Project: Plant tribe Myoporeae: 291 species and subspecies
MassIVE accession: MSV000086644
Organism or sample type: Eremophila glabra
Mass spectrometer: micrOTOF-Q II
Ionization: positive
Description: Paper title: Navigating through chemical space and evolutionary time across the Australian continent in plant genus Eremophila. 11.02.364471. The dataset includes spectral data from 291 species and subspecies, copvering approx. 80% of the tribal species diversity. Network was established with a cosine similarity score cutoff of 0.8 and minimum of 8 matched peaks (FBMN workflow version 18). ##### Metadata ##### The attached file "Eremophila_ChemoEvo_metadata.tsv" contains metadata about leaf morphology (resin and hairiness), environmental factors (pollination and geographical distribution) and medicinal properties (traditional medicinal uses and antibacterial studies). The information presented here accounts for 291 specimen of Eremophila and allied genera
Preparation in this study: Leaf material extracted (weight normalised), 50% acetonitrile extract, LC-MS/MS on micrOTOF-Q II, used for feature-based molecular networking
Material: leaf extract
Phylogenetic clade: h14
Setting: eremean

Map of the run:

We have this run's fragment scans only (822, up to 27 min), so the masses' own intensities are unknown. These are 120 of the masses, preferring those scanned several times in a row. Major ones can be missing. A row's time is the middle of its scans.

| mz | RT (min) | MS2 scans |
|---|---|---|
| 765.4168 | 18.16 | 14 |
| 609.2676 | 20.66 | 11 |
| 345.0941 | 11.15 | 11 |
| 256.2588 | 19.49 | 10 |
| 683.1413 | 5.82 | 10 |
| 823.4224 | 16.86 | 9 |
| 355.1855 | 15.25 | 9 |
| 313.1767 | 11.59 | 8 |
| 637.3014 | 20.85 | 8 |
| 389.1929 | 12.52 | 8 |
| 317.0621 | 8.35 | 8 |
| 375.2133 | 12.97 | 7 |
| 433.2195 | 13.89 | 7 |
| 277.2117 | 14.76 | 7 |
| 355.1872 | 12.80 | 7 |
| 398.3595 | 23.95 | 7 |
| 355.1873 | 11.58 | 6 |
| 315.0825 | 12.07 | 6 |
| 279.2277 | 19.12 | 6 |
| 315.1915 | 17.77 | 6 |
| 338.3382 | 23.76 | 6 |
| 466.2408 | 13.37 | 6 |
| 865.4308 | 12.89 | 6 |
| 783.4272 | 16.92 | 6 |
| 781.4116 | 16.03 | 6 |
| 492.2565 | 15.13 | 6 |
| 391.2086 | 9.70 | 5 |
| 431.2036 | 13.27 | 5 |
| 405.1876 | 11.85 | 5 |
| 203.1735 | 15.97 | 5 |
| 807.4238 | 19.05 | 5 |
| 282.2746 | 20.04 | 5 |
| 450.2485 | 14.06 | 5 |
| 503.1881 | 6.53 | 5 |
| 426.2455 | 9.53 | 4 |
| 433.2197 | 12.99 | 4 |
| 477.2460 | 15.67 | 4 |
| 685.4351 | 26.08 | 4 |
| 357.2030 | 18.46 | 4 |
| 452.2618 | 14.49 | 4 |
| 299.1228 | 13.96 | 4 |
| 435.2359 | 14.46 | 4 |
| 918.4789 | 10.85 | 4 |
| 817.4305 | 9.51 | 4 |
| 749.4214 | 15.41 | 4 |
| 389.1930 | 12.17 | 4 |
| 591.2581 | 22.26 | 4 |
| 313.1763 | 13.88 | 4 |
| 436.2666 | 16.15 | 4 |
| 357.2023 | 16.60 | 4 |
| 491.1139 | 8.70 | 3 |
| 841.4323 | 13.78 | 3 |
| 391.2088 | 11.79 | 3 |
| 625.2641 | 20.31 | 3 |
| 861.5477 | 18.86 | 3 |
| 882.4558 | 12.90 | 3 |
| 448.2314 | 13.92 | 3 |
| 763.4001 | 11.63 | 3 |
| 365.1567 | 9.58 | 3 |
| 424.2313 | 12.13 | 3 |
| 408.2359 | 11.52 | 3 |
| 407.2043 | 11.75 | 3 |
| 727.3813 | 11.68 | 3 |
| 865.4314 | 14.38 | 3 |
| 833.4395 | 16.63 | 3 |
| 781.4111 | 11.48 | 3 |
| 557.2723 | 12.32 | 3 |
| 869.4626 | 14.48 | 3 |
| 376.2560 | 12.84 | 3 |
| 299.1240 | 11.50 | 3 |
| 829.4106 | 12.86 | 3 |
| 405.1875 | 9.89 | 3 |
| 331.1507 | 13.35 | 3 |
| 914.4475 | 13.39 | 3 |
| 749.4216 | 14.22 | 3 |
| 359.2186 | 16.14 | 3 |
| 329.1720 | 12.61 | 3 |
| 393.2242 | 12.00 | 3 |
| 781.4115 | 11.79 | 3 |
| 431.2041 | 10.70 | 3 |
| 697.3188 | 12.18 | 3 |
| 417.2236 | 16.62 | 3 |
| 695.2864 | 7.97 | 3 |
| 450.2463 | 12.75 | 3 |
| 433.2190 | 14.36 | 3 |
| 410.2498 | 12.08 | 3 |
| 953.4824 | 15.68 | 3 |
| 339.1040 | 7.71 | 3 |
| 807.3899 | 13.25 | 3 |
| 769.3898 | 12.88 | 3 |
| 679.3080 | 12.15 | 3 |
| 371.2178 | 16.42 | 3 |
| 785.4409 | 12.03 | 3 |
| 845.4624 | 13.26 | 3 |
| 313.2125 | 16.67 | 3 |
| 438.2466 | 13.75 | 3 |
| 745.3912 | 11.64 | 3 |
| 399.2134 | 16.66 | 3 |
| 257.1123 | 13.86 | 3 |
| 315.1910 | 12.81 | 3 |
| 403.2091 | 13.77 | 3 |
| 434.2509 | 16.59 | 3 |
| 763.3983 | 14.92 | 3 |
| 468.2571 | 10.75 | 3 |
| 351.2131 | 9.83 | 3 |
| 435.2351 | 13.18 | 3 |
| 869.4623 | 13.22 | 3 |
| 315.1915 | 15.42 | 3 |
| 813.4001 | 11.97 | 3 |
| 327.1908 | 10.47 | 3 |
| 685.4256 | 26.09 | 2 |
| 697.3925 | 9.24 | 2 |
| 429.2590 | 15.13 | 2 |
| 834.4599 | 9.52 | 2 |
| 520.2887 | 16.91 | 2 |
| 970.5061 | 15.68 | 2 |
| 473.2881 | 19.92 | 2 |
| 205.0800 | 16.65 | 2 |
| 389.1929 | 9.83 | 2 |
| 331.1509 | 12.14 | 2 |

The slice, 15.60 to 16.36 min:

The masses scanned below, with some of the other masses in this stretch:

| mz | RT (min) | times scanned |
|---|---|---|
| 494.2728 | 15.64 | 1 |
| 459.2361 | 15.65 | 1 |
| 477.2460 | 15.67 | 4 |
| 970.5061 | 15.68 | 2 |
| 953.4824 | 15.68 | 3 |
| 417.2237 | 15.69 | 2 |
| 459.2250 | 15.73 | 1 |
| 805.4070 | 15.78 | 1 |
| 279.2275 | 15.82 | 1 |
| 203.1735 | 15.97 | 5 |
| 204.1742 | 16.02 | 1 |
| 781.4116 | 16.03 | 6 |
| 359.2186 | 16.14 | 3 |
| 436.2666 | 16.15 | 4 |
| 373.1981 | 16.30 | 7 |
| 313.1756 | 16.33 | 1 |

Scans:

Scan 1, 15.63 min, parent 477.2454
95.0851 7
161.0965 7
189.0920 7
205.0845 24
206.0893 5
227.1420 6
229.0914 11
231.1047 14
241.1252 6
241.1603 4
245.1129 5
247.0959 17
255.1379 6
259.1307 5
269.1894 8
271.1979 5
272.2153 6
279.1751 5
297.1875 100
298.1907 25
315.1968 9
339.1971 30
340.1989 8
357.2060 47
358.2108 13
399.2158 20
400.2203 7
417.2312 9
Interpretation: Likely formula C26H36O8 ([M+H]+, ion C26H37O8+). Estimated probability 0.93.
Peaks: 95.0851 C7H11+; 161.0965 C11H13O+; 189.0920 C12H13O2+; 205.0845 C12H13O3+; 227.1420 C16H19O+; 229.0914 C7H17O8+; 241.1252 C9H21O7+; 241.1603 C17H21O+; 247.0959 C14H15O4+; 255.1379 C17H19O2+; 259.1307 C16H19O3+; 269.1894 C19H25O+; 279.1751 C20H23O+; 297.1875 C20H25O2+; 315.1968 C20H27O3+; 357.2060 C22H29O4+; 399.2158 C24H31O5+ loss of C2H6O3; 417.2312 C24H33O6+ loss of C2H4O2

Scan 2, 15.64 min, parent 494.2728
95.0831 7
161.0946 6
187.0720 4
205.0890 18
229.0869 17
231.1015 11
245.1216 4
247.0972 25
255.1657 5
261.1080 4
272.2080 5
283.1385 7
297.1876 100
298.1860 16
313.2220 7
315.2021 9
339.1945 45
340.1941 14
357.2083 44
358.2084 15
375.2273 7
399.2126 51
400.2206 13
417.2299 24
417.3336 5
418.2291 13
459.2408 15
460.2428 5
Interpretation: Comes out with scan 1, and together they fit one molecule, C26H36O8, as [M+H]+ there and [M+NH4]+ here. That would make the ion C26H40NO8+.
Peaks: 161.0946 C11H13O+; 229.0869 C14H13O3+; 231.1015 C14H15O3+; 247.0972 C14H15O4+; 283.1385 C11H23O8+; 298.1860 C12H28NO7+; 340.1941 C14H30NO8+; 399.2126 C24H31O5+; 417.2299 C24H33O6+ loss of C2H7NO2; 459.2408 C26H35O7+ loss of H2O + NH3

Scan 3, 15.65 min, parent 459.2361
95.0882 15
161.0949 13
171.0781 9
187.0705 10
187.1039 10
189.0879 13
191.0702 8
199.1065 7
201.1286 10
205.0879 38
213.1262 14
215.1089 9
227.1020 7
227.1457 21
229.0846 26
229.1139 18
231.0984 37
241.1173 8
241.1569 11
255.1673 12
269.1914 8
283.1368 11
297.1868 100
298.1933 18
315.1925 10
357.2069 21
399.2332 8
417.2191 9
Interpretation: Appears at about the same time as scan 1, and the two masses fit one molecule, C26H36O8, as [M+H]+ there and [M+H-H2O]+ here. That would make the ion C26H35O7+.
Peaks: 161.0949 C11H13O+; 191.0702 C11H11O3+; 201.1286 C14H17O+; 205.0879 C12H13O3+; 213.1262 C15H17O+; 215.1089 C14H15O2+; 229.0846 C14H13O3+; 241.1569 C17H21O+; 269.1914 C19H25O+; 297.1868 C20H25O2+; 315.1925 C20H27O3+; 357.2069 C22H29O4+

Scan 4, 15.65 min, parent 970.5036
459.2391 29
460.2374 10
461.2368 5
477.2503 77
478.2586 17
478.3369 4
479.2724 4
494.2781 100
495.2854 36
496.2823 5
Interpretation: Comes out with scan 1, and the two masses fit one molecule, C26H36O8, as [M+H]+ there and [2M+NH4]+ here. So this ion is probably C52H76NO16+.

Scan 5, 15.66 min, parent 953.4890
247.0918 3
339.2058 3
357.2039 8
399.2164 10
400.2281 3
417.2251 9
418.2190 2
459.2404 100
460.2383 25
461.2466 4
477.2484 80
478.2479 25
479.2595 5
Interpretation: Appears at about the same time as scan 1, and the two masses fit one molecule, C26H36O8, as [M+H]+ there and [2M+H]+ here. So this ion is probably C52H73O16+.
Peaks: 357.2039 C22H29O4+; 399.2164 C24H31O5+

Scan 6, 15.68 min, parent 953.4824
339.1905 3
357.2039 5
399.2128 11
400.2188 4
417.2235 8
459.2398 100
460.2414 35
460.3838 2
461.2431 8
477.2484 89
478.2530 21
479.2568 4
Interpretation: Appears at about the same time as scan 1, and together they fit one molecule, C26H36O8, as [M+H]+ there and [2M+H]+ here. So this ion is probably C52H73O16+.
Peaks: 357.2039 C22H29O4+

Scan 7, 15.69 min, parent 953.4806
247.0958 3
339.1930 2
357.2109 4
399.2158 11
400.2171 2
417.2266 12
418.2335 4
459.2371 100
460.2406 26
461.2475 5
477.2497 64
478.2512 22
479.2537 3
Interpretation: Comes out with scan 1, and together they fit one molecule, C26H36O8, as [M+H]+ there and [2M+H]+ here. The ion is then C52H73O16+.
Peaks: 399.2158 C24H31O5+; 417.2266 C24H33O6+; 459.2371 C26H35O7+

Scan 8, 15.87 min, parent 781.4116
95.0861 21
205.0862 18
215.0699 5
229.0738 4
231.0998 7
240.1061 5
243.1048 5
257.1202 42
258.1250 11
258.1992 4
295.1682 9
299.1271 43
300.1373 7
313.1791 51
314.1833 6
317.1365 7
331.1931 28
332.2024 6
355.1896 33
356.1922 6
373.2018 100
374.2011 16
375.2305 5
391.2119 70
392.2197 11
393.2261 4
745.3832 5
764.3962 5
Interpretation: Tentative composition C44H61O12+. Estimated probability 0.82.
Peaks: 95.0861 C7H11+; 205.0862 C12H13O3+; 215.0699 C13H11O3+; 231.0998 C14H15O3+; 243.1048 C8H19O8+; 257.1202 C9H21O8+; 295.1682 C20H23O2+; 299.1271 C18H19O4+; 313.1791 C20H25O3+; 317.1365 C18H21O5+; 331.1931 C20H27O4+; 355.1896 C22H27O4+; 373.2018 C22H29O5+; 375.2305 C26H31O2+; 391.2119 C22H31O6+

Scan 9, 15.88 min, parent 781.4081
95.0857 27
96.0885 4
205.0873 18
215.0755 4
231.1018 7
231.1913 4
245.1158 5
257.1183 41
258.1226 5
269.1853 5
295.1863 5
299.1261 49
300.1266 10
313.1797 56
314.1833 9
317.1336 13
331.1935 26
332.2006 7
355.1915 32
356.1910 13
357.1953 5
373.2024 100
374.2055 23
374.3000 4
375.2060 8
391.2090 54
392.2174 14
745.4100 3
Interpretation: Tentative composition C44H61O12+. Estimated probability 0.82.
Peaks: 95.0857 C7H11+; 205.0873 C12H13O3+; 215.0755 C6H15O8+; 231.1018 C14H15O3+; 245.1158 C15H17O3+; 257.1183 C16H17O3+; 299.1261 C18H19O4+; 313.1797 C20H25O3+; 317.1336 C25H17+; 331.1935 C20H27O4+; 355.1915 C22H27O4+

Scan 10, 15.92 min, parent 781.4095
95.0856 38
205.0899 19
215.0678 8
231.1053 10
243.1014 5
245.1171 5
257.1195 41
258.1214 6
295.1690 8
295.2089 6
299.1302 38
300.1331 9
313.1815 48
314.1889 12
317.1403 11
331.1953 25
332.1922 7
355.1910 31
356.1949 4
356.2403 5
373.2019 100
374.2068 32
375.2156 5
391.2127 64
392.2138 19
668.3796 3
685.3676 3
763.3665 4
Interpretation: Tentative composition C44H61O12+. Estimated probability 0.82.
Peaks: 95.0856 C7H11+; 215.0678 C13H11O3+; 243.1014 C15H15O3+; 245.1171 C15H17O3+; 257.1195 C16H17O3+; 295.1690 C20H23O2+; 295.2089 C14H31O6+; 313.1815 C20H25O3+; 355.1910 C22H27O4+; 373.2019 C22H29O5+; 375.2156 C22H31O5+; 391.2127 C22H31O6+

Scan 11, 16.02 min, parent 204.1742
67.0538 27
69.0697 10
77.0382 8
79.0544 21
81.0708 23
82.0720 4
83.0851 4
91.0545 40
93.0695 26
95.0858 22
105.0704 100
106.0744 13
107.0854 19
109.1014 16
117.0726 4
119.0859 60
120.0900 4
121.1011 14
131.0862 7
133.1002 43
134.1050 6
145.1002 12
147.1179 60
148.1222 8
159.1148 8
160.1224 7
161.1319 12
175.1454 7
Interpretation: Ion formula C14H22N+; adduct and structure open. Estimated probability 0.97.
Peaks: 67.0538 C5H7+; 69.0697 C5H9+; 77.0382 C6H5+; 79.0544 C6H7+; 81.0708 C6H9+; 83.0851 C6H11+; 91.0545 C7H7+; 93.0695 C7H9+; 95.0858 C7H11+; 105.0704 C8H9+ loss of C6H13N; 107.0854 C8H11+ loss of C6H11N; 109.1014 C8H13+ loss of C6H9N; 119.0859 C9H11+ loss of C5H11N; 121.1011 C9H13+ loss of C5H9N; 131.0862 C10H11+ loss of C4H11N; 133.1002 C10H13+ loss of C4H9N; 145.1002 C11H13+ loss of C3H9N; 147.1179 C11H15+ loss of C3H7N; 159.1148 C12H15+ loss of C2H7N; 161.1319 C12H17+ loss of C2H5N

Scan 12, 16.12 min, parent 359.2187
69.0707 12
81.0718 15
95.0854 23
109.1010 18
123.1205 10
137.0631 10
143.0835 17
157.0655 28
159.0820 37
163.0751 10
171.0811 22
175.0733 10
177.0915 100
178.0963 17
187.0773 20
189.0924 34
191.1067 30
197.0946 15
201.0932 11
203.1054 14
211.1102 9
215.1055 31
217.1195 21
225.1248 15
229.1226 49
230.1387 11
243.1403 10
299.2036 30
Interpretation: Tentative composition C22H31O4+. Estimated probability 0.78.
Peaks: 69.0707 C5H9+; 95.0854 C7H11+; 109.1010 C8H13+; 157.0655 C11H9O+; 159.0820 C11H11O+; 163.0751 C10H11O2+; 171.0811 C12H11O+; 175.0733 C11H11O2+; 177.0915 C11H13O2+; 187.0773 C12H11O2+; 189.0924 C12H13O2+; 191.1067 C12H15O2+; 197.0946 C14H13O+; 201.0932 C13H13O2+; 203.1054 C13H15O2+; 211.1102 C15H15O+; 215.1055 C14H15O2+; 217.1195 C14H17O2+; 225.1248 C16H17O+; 229.1226 C15H17O2+; 243.1403 C16H19O2+; 299.2036 C20H27O2+ loss of C2H4O2

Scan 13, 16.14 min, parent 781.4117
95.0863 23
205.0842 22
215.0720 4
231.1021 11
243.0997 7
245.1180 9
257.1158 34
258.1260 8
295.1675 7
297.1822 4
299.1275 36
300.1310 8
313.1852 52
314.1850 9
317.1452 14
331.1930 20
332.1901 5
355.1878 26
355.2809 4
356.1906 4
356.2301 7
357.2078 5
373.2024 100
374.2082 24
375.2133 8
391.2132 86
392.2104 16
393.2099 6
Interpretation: Tentative composition C44H61O12+. Estimated probability 0.82.
Peaks: 95.0863 C7H11+; 205.0842 C12H13O3+; 215.0720 C13H11O3+; 231.1021 C14H15O3+; 243.0997 C15H15O3+; 245.1180 C15H17O3+; 257.1158 C16H17O3+; 295.1675 C20H23O2+; 297.1822 C20H25O2+; 299.1275 C18H19O4+; 313.1852 C13H29O8+; 317.1452 C11H25O10+; 331.1930 C20H27O4+; 355.1878 C22H27O4+; 391.2132 C22H31O6+

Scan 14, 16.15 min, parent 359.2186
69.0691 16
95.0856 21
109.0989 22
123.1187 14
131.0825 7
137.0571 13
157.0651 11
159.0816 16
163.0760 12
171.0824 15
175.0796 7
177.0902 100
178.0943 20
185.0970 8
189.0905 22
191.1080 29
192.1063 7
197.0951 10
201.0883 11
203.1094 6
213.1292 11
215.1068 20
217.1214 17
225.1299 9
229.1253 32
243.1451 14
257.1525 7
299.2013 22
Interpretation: Tentative composition C22H31O4+. Estimated probability 0.78.
Peaks: 69.0691 C5H9+; 95.0856 C7H11+; 157.0651 C11H9O+; 159.0816 C11H11O+; 163.0760 C10H11O2+; 177.0902 C11H13O2+; 185.0970 C13H13O+; 189.0905 C12H13O2+; 191.1080 C12H15O2+; 197.0951 C14H13O+; 213.1292 C15H17O+; 215.1068 C14H15O2+; 217.1214 C14H17O2+; 257.1525 C17H21O2+; 299.2013 C20H27O2+ loss of C2H4O2

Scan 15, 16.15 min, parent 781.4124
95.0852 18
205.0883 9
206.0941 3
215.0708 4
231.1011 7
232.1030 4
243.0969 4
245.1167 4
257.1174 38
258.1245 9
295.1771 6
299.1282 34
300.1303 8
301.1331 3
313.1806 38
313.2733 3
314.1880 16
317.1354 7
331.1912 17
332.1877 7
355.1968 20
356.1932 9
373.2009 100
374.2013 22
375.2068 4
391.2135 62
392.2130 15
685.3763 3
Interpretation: Tentative composition C44H61O12+. Estimated probability 0.82.
Peaks: 95.0852 C7H11+; 231.1011 C14H15O3+; 257.1174 C16H17O3+; 295.1771 C13H27O7+; 299.1282 C18H19O4+; 313.1806 C20H25O3+; 331.1912 C20H27O4+; 355.1968 C15H31O9+; 373.2009 C22H29O5+; 391.2135 C22H31O6+

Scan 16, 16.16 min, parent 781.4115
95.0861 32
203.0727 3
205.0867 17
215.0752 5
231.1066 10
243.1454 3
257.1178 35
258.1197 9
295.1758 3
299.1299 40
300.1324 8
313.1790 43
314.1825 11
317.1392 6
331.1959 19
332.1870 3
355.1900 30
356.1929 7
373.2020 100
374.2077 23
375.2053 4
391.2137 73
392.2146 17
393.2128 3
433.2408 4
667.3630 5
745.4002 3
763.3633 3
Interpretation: Tentative composition C44H61O12+. Estimated probability 0.82.
Peaks: 95.0861 C7H11+; 205.0867 C12H13O3+; 215.0752 C6H15O8+; 257.1178 C16H17O3+; 313.1790 C20H25O3+; 317.1392 C18H21O5+; 355.1900 C22H27O4+; 391.2137 C22H31O6+

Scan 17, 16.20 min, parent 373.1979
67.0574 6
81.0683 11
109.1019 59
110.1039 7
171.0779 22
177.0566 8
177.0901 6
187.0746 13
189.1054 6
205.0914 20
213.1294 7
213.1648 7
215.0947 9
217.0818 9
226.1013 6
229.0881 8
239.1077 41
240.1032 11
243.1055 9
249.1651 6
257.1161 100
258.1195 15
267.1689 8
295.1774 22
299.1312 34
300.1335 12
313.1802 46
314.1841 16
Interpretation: Tentative composition C22H29O5+. Estimated probability 0.82.
Peaks: 81.0683 C6H9+; 109.1019 C8H13+; 177.0901 C11H13O2+; 187.0746 C12H11O2+; 213.1294 C15H17O+; 213.1648 C16H21+; 229.0881 C14H13O3+; 239.1077 C16H15O2+; 249.1651 C19H21+; 257.1161 C16H17O3+; 313.1802 C20H25O3+ loss of C2H4O2

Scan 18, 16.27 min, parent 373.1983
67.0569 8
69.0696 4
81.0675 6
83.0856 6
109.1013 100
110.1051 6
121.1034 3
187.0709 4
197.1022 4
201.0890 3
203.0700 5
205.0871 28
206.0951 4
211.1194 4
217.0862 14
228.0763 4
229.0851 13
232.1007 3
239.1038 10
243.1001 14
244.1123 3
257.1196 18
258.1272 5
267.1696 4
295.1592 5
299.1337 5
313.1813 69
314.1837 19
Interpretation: Tentative composition C22H29O5+. This scan alone may not settle the call. Estimated probability 0.80.
Peaks: 69.0696 C5H9+; 83.0856 C6H11+; 109.1013 C8H13+; 203.0700 C12H11O3+; 205.0871 C12H13O3+; 217.0862 C13H13O3+; 229.0851 C14H13O3+; 239.1038 C16H15O2+; 243.1001 C15H15O3+; 257.1196 C16H17O3+; 313.1813 C20H25O3+ loss of C2H4O2

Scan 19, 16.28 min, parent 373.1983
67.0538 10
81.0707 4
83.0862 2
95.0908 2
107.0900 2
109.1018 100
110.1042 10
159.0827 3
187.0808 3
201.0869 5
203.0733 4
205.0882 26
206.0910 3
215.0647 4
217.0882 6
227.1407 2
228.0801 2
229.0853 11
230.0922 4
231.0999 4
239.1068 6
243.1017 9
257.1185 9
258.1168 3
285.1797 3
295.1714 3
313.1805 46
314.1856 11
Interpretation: Tentative composition C22H29O5+. This scan alone may not settle the call. Estimated probability 0.80.
Peaks: 67.0538 C5H7+; 109.1018 C8H13+; 205.0882 C12H13O3+; 217.0882 C13H13O3+; 229.0853 C14H13O3+; 239.1068 C16H15O2+; 243.1017 C15H15O3+; 257.1185 C16H17O3+; 313.1805 C20H25O3+ loss of C2H4O2

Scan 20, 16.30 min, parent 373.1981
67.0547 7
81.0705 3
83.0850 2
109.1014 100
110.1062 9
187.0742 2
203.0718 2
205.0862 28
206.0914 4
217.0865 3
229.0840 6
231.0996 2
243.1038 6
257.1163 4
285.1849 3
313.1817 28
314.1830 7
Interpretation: Tentative composition C22H29O5+. This scan alone may not settle the call. Estimated probability 0.80.
Peaks: 67.0547 C5H7+; 109.1014 C8H13+; 205.0862 C12H13O3+; 229.0840 C14H13O3+; 243.1038 C15H15O3+; 313.1817 C20H25O3+ loss of C2H4O2

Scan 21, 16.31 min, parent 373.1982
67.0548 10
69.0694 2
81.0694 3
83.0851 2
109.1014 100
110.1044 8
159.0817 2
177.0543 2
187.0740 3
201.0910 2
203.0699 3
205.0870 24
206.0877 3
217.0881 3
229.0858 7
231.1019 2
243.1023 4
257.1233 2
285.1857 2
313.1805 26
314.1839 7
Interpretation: Tentative composition C22H29O5+. This scan alone may not settle the call. Estimated probability 0.79.
Peaks: 67.0548 C5H7+; 109.1014 C8H13+; 205.0870 C12H13O3+; 229.0858 C14H13O3+; 243.1023 C15H15O3+; 313.1805 C20H25O3+ loss of C2H4O2

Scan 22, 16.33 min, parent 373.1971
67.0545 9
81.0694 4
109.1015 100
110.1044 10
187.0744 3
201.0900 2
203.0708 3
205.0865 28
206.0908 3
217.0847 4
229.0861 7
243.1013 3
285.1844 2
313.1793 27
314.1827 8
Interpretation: Tentative composition C22H29O5+. This scan alone may not settle the call. Estimated probability 0.77.
Peaks: 67.0545 C5H7+; 109.1015 C8H13+; 205.0865 C12H13O3+; 217.0847 C13H13O3+; 229.0861 C14H13O3+; 313.1793 C20H25O3+ loss of C2H4O2

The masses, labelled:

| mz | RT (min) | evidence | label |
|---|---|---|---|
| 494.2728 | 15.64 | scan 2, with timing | probably [M+NH4]+ of the molecule that gives 477.2460 (C26H36O8) |
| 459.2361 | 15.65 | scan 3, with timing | probably [M+H-H2O]+ of the molecule that gives 477.2460 (C26H36O8) |
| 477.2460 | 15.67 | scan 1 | probably C26H36O8 [M+H]+ |
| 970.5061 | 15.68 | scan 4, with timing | probably [2M+NH4]+ of the molecule that gives 477.2460 (C26H36O8) |
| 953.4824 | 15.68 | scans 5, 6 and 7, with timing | probably [2M+H]+ of the molecule that gives 477.2460 (C26H36O8) |
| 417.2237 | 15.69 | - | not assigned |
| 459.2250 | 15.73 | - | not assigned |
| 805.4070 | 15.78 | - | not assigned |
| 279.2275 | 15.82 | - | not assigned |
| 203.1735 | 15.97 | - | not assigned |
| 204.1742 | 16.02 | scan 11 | C14H22N+ |
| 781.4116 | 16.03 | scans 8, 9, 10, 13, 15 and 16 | tentatively C44H61O12+ |
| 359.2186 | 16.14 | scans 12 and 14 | tentatively C22H31O4+ |
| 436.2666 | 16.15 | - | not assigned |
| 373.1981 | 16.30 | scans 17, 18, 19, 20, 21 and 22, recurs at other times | tentatively C22H29O5+ (perhaps background, or a peak's tail) |
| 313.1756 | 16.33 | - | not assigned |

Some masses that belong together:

- At 15.67 min, 5 masses probably come from one molecule, C26H36O8: 477.2460 [M+H]+, 494.2728 [M+NH4]+, 459.2361 [M+H-H2O]+, 953.4824 [2M+H]+ and 970.5061 [2M+NH4]+.